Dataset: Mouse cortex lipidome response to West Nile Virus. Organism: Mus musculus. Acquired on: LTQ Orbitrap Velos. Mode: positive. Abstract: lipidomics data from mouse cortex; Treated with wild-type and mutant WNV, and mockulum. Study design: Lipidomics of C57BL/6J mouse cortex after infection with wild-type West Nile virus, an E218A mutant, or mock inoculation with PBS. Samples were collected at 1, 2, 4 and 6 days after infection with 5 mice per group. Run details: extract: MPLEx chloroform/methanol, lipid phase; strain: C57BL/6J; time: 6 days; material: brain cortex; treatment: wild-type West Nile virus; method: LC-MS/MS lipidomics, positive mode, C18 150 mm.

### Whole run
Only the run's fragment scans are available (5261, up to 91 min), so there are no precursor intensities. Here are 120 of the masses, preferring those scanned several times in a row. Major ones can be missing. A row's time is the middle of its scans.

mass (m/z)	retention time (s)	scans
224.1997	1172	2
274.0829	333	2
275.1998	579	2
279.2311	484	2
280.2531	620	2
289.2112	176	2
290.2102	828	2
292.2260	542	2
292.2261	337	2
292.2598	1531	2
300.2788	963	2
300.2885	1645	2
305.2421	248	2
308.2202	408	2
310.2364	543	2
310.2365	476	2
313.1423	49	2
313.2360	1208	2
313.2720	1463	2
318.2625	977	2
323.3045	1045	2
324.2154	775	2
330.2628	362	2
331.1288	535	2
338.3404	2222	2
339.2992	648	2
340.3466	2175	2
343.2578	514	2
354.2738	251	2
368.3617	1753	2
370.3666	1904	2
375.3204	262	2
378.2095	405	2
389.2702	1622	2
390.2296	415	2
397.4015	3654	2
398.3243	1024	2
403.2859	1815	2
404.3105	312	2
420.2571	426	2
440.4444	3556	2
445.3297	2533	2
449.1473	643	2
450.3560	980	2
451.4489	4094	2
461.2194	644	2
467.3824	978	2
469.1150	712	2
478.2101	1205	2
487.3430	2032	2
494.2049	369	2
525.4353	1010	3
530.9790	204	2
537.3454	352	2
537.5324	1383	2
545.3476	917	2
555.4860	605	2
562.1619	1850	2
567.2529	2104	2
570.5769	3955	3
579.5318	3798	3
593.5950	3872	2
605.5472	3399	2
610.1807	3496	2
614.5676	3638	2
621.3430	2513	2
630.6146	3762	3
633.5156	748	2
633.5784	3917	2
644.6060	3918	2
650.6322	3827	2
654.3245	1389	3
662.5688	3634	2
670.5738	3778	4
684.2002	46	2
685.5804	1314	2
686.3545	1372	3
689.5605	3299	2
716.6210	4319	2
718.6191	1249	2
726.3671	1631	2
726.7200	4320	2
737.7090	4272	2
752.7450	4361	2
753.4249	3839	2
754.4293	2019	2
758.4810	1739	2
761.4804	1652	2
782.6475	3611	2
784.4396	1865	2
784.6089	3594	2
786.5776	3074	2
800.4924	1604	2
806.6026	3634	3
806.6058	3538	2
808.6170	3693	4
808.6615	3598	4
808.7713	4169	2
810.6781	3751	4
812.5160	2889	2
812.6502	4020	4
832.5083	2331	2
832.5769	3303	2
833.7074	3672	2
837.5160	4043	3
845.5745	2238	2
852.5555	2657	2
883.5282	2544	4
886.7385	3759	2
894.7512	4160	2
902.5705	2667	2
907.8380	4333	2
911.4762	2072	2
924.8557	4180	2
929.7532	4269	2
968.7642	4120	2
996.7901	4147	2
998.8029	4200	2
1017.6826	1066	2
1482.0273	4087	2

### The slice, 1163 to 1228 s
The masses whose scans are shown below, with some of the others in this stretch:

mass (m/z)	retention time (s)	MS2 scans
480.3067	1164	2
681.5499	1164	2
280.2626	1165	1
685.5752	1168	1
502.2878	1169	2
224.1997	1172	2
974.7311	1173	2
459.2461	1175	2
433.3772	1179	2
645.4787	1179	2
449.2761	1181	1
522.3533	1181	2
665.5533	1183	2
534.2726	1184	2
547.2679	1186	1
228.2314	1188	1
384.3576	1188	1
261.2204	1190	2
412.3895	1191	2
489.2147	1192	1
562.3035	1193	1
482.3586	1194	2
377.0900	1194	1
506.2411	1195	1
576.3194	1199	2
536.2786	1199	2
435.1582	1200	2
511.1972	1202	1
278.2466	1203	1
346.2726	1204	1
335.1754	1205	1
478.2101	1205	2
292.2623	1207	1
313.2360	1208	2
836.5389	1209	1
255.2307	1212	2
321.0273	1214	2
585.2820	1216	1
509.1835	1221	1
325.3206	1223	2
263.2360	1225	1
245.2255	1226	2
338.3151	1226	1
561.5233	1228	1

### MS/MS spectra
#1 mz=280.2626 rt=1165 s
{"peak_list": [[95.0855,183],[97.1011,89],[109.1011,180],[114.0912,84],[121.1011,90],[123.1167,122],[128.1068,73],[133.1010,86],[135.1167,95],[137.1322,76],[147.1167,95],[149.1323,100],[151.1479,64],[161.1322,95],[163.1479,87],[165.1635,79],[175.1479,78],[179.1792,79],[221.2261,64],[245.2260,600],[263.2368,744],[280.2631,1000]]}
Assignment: Ion formula C18H34NO+; adduct and structure open.
Annotated peaks:
95.0855: C7H11+
97.1011: C7H13+
109.1011: C8H13+
114.0912: C6H12NO+
121.1011: C9H13+
123.1167: C9H15+
128.1068: C7H14NO+
133.1010: C10H13+
135.1167: C10H15+
137.1322: C10H17+
147.1167: C11H15+
149.1323: C11H17+
151.1479: C11H19+
163.1479: C12H19+
165.1635: C12H21+
179.1792: C13H23+
221.2261: C16H29+ (C2H5NO lost)
245.2260: C18H29+ (H2O + NH3 lost)
263.2368: C18H31O+ (NH3 lost)
280.2631: C18H34NO+ (precursor)

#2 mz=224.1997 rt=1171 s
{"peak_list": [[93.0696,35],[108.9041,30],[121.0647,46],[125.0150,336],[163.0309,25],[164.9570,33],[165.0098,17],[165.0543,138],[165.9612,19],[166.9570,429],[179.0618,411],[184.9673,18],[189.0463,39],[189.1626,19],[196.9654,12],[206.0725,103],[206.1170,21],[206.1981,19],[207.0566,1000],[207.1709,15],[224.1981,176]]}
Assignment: Ion formula probably C14H26NO+. A better scan would help confirm this. Some main peaks are unassigned, so the spectrum may be mixed.

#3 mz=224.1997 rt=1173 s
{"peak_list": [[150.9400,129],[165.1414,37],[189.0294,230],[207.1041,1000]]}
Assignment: Ion formula C14H26NO+; adduct and structure open. Some main peaks are unassigned, so the spectrum may be mixed.

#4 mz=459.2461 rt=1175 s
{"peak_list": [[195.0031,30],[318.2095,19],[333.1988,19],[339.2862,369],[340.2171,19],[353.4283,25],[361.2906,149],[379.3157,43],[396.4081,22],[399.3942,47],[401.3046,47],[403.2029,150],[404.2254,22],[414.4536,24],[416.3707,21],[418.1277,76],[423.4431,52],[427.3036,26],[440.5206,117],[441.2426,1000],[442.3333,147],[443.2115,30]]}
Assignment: Ion formula C21H41NaO7P+; adduct and structure open.

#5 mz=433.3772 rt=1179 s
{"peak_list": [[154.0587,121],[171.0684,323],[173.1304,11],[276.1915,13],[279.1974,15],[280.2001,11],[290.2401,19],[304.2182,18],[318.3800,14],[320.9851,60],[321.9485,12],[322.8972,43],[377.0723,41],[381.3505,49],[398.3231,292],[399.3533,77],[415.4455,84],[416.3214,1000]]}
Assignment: Ion formula probably C27H49N2O2+. A better scan would help confirm this. Some main peaks are unassigned, so the spectrum may be mixed.

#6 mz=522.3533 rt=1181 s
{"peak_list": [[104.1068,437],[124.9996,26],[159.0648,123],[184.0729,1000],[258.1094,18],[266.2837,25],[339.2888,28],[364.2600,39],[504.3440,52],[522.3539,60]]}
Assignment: lysophosphatidylcholine; LPC 18:1; C26H52NO7P; [M+H]+. The chain is known only by its carbons and double bonds.
Annotated peaks:
104.1068: C5H14NO+
159.0648: C7H11O4+
184.0729: C5H15NO4P+
504.3440: C26H51NO6P+ (H2O lost)
522.3539: C26H53NO7P+ (precursor)

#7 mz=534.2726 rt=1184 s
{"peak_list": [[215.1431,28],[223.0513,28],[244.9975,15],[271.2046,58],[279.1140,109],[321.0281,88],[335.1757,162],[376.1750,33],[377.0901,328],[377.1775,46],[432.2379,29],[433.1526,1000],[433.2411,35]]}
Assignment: Ion formula probably C34H36N3O3+. A better scan would help confirm this.
Annotated peaks:
271.2046: C19H27O+
335.1757: C21H23N2O2+
377.0901: C24H13N2O3+
433.1526: C28H21N2O3+

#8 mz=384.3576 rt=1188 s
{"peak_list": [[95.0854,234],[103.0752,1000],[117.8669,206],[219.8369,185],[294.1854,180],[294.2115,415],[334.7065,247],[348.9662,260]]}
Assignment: Low-mass fragments fit 103.0752 C5H11O2+, 95.0854 C7H11+. No confident formula. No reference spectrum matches.

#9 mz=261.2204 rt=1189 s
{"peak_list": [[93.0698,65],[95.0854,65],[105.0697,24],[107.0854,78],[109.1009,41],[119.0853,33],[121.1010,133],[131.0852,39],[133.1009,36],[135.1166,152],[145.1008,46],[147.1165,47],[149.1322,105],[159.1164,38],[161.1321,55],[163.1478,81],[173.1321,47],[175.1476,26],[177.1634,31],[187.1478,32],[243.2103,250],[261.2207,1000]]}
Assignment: Ion formula C18H29O+; adduct and structure open.
Annotated peaks:
93.0698: C7H9+
95.0854: C7H11+
105.0697: C8H9+
107.0854: C8H11+
109.1009: C8H13+
119.0853: C9H11+
121.1010: C9H13+
131.0852: C10H11+
133.1009: C10H13+
135.1166: C10H15+
145.1008: C11H13+
147.1165: C11H15+
149.1322: C11H17+
159.1164: C12H15+
161.1321: C12H17+
163.1478: C12H19+ (C6H10O lost)
173.1321: C13H17+ (C5H12O lost)
175.1476: C13H19+ (C5H10O lost)
177.1634: C13H21+ (C5H8O lost)
187.1478: C14H19+ (C4H10O lost)
243.2103: C18H27+ (H2O lost)
261.2207: C18H29O+ (precursor)

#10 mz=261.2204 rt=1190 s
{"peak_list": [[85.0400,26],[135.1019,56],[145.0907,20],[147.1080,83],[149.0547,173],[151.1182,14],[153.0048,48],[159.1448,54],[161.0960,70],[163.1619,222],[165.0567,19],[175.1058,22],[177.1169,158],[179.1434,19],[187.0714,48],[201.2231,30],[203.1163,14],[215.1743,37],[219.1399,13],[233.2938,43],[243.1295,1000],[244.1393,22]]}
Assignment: Ion formula C18H29O+; adduct and structure open. A better scan would help confirm this. Some main peaks are unassigned, so the spectrum may be mixed.

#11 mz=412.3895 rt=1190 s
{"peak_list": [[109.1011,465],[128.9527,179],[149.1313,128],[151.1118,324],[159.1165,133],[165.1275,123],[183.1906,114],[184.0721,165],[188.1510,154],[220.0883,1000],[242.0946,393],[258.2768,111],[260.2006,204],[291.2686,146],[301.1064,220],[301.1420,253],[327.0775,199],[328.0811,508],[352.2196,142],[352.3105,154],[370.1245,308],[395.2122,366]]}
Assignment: Low-mass fragments fit 165.1275 C11H17O+, 159.1165 C12H15+, 151.1118 C10H15O+, 109.1011 C8H13+. No confident formula. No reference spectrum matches.

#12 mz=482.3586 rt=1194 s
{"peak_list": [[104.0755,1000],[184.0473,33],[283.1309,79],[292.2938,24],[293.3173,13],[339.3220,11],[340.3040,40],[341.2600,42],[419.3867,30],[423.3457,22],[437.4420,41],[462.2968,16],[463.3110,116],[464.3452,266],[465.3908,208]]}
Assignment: Ion formula C24H53NO6P+; adduct and structure open. Likely class: Glycerophospholipids. A better scan would help confirm this.
Annotated peaks:
283.1309: C11H24O6P+

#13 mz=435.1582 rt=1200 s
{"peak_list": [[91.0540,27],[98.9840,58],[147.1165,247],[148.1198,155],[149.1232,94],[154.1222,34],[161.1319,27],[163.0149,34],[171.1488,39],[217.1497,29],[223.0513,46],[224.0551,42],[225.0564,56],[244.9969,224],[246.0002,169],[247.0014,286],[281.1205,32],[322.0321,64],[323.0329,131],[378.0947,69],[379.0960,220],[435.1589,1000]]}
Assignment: Mass differences fit C4H8 to 379.0960. Low-mass fragments fit 161.1319 C12H17+, 147.1165 C11H15+, 91.0540 C7H7+. No confident formula. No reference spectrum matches.

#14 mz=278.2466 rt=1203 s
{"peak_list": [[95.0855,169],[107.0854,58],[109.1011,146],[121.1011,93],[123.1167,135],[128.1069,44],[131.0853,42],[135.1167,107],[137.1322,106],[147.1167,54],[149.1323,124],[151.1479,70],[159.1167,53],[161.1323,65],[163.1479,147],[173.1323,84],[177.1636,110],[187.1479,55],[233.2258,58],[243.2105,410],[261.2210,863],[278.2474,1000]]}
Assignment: Ion formula C18H32NO+; adduct and structure open.
Annotated peaks:
95.0855: C7H11+
107.0854: C8H11+
109.1011: C8H13+
121.1011: C9H13+
123.1167: C9H15+
128.1069: C7H14NO+
131.0853: C10H11+
135.1167: C10H15+
137.1322: C10H17+
147.1167: C11H15+
149.1323: C11H17+
151.1479: C11H19+
161.1323: C12H17+
163.1479: C12H19+
177.1636: C13H21+
233.2258: C17H29+ (CH3NO lost)
243.2105: C18H27+ (H2O + NH3 lost)
261.2210: C18H29O+ (NH3 lost)
278.2474: C18H32NO+ (precursor)

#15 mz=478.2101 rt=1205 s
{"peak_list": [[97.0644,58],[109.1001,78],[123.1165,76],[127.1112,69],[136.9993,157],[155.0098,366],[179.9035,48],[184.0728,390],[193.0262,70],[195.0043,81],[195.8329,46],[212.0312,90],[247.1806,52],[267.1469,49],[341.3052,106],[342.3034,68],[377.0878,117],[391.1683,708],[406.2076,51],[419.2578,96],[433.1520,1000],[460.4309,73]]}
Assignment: Mass differences fit C2H7N to 433.1520. Low-mass fragments fit 123.1165 C9H15+. No confident formula. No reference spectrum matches.

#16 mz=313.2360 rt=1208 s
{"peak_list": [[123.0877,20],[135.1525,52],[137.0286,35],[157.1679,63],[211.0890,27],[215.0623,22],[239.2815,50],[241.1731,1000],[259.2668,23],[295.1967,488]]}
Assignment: Ion formula probably C18H33O4+. Some main peaks are unassigned, so the spectrum may be mixed.

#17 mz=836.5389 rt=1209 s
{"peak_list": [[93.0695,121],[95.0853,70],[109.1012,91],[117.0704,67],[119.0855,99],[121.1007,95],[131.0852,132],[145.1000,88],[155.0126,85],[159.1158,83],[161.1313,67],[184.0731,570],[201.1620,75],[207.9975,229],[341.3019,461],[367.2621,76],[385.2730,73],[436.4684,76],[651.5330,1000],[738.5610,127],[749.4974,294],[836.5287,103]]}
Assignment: phosphatidylserine; PS 40:6; C46H78NO10P; [M+H]+.
Annotated peaks:
93.0695: C7H9+
95.0853: C7H11+
109.1012: C8H13+
117.0704: C9H9+
119.0855: C9H11+
121.1007: C9H13+
131.0852: C10H11+
145.1000: C11H13+
159.1158: C12H15+
161.1313: C12H17+
385.2730: C25H37O3+

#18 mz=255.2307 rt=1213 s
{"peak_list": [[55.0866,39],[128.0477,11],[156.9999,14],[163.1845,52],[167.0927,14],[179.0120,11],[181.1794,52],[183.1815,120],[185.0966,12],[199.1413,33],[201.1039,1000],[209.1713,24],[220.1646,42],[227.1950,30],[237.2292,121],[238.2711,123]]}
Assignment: Ion formula C16H31O2+; adduct and structure open. A better scan would help confirm this. Some main peaks are unassigned, so the spectrum may be mixed.

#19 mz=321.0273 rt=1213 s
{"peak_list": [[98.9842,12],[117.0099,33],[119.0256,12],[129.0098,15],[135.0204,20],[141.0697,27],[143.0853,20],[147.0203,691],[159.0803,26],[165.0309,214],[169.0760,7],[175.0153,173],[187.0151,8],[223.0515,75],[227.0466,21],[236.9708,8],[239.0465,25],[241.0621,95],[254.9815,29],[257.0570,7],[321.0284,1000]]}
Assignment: Likely metal adduct ion.

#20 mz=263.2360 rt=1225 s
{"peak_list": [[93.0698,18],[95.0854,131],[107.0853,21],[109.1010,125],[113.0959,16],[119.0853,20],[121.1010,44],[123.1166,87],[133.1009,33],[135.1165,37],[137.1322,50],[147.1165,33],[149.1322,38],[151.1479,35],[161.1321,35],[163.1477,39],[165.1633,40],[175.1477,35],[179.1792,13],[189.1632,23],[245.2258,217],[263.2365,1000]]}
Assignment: Ion formula C18H31O+; adduct and structure open. Likely class: Fatty Acyls.
Annotated peaks:
93.0698: C7H9+
95.0854: C7H11+
107.0853: C8H11+
109.1010: C8H13+
113.0959: C7H13O+
119.0853: C9H11+
121.1010: C9H13+
123.1166: C9H15+
133.1009: C10H13+
135.1165: C10H15+
137.1322: C10H17+
147.1165: C11H15+
149.1322: C11H17+
151.1479: C11H19+
161.1321: C12H17+
163.1477: C12H19+
165.1633: C12H21+ (C6H10O lost)
175.1477: C13H19+ (C5H12O lost)
179.1792: C13H23+ (C5H8O lost)
189.1632: C14H21+ (C4H10O lost)
245.2258: C18H29+ (H2O lost)
263.2365: C18H31O+ (precursor)

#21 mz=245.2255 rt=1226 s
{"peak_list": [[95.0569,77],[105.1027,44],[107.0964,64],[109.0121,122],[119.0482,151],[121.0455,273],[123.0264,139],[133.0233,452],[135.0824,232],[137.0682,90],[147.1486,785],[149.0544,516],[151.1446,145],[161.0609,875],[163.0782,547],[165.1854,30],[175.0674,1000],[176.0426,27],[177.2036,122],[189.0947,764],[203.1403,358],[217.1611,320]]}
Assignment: Ion formula C18H29+; adduct and structure open. A better scan would help confirm this. Some main peaks are unassigned, so the spectrum may be mixed.

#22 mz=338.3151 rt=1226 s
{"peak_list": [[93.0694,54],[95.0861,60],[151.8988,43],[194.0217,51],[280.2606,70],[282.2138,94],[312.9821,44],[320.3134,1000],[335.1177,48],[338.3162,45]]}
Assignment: Low-mass fragments fit 95.0861 C7H11+, 93.0694 C7H9+. No confident formula. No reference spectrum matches.

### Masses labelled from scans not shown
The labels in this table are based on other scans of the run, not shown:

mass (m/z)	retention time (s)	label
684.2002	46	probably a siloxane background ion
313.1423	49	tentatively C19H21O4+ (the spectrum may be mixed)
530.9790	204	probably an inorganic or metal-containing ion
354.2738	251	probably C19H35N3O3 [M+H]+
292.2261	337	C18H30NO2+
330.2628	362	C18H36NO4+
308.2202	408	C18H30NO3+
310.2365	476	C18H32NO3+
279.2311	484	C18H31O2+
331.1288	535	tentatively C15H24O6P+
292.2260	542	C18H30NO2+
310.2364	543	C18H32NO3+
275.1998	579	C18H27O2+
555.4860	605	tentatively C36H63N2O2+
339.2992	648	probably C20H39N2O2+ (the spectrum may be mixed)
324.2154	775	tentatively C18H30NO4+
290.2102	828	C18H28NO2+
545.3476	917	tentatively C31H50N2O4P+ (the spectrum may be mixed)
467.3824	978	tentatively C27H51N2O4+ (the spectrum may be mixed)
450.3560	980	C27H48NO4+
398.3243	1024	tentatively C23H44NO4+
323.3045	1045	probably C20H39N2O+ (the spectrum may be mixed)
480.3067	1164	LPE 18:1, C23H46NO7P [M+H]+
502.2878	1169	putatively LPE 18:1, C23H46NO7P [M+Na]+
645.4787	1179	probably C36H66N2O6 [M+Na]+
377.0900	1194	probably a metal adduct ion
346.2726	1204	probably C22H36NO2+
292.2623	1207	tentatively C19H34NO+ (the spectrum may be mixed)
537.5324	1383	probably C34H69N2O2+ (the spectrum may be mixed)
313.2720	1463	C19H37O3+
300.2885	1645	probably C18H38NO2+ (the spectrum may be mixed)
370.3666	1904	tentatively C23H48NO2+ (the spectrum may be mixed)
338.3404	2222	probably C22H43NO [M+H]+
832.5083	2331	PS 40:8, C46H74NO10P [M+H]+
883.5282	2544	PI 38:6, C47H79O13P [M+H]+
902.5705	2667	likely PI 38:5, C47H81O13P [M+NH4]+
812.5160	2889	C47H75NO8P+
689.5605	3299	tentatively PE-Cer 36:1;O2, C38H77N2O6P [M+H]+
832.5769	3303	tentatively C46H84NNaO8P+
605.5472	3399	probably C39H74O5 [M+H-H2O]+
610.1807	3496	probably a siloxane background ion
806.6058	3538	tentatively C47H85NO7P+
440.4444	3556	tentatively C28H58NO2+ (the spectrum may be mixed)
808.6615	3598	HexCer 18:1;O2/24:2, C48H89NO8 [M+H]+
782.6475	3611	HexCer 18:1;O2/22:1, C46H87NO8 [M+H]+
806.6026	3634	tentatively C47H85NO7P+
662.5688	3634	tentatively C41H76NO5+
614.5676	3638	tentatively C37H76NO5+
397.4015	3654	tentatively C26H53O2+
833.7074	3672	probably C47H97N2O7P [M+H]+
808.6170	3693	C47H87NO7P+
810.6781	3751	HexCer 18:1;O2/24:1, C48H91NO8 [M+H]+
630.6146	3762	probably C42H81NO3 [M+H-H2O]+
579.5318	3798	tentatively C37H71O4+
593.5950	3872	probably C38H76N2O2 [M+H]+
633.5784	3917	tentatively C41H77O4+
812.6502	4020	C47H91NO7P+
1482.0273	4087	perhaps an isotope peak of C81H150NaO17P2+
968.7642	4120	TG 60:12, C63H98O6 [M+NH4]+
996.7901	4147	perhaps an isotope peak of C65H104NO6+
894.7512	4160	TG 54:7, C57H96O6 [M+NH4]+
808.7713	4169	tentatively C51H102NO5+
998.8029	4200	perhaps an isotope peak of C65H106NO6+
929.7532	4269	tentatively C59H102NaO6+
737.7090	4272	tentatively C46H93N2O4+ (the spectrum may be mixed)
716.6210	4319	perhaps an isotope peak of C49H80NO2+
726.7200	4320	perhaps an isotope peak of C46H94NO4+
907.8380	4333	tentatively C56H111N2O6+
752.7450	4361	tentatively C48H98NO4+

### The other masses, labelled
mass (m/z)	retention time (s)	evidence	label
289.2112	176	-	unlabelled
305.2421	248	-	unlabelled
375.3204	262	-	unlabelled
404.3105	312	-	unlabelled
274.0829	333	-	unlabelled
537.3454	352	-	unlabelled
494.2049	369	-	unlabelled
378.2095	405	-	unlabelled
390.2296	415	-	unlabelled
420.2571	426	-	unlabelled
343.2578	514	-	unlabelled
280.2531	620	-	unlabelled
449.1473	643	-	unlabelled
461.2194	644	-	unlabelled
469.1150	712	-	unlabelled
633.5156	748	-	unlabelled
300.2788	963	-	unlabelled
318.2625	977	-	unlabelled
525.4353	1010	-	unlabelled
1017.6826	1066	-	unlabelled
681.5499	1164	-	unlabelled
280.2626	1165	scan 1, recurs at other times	C18H34NO+ (perhaps background, or a peak's tail)
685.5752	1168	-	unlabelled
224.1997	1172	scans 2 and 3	tentatively C14H26NO+ (the spectrum may be mixed)
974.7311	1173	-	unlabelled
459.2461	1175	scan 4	probably C21H41NaO7P+
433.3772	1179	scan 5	tentatively C27H49N2O2+ (the spectrum may be mixed)
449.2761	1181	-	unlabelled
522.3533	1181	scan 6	LPC 18:1, C26H52NO7P [M+H]+
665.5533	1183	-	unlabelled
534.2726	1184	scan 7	tentatively C34H36N3O3+
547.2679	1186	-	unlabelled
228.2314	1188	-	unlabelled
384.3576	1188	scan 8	unlabelled
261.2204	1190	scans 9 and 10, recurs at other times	C18H29O+ (perhaps background, or a peak's tail)
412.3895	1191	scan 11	unlabelled
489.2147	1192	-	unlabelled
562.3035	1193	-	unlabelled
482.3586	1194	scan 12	probably C24H53NO6P+
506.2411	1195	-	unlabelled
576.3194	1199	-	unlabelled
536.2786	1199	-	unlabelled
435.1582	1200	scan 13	unlabelled
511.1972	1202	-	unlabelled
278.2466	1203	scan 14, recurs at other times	C18H32NO+ (perhaps background, or a peak's tail)
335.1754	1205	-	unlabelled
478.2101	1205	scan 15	unlabelled
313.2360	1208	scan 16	tentatively C18H33O4+ (the spectrum may be mixed)
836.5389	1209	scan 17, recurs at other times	PS 40:6, C46H78NO10P [M+H]+ (perhaps background, or a peak's tail)
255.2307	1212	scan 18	probably C16H31O2+ (the spectrum may be mixed)
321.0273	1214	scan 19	probably a metal adduct ion
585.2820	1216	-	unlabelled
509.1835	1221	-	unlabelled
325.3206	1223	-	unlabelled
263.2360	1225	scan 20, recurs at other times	C18H31O+ (perhaps background, or a peak's tail)
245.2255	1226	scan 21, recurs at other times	probably C18H29+ (the spectrum may be mixed) (perhaps background, or a peak's tail)
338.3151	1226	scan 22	unlabelled
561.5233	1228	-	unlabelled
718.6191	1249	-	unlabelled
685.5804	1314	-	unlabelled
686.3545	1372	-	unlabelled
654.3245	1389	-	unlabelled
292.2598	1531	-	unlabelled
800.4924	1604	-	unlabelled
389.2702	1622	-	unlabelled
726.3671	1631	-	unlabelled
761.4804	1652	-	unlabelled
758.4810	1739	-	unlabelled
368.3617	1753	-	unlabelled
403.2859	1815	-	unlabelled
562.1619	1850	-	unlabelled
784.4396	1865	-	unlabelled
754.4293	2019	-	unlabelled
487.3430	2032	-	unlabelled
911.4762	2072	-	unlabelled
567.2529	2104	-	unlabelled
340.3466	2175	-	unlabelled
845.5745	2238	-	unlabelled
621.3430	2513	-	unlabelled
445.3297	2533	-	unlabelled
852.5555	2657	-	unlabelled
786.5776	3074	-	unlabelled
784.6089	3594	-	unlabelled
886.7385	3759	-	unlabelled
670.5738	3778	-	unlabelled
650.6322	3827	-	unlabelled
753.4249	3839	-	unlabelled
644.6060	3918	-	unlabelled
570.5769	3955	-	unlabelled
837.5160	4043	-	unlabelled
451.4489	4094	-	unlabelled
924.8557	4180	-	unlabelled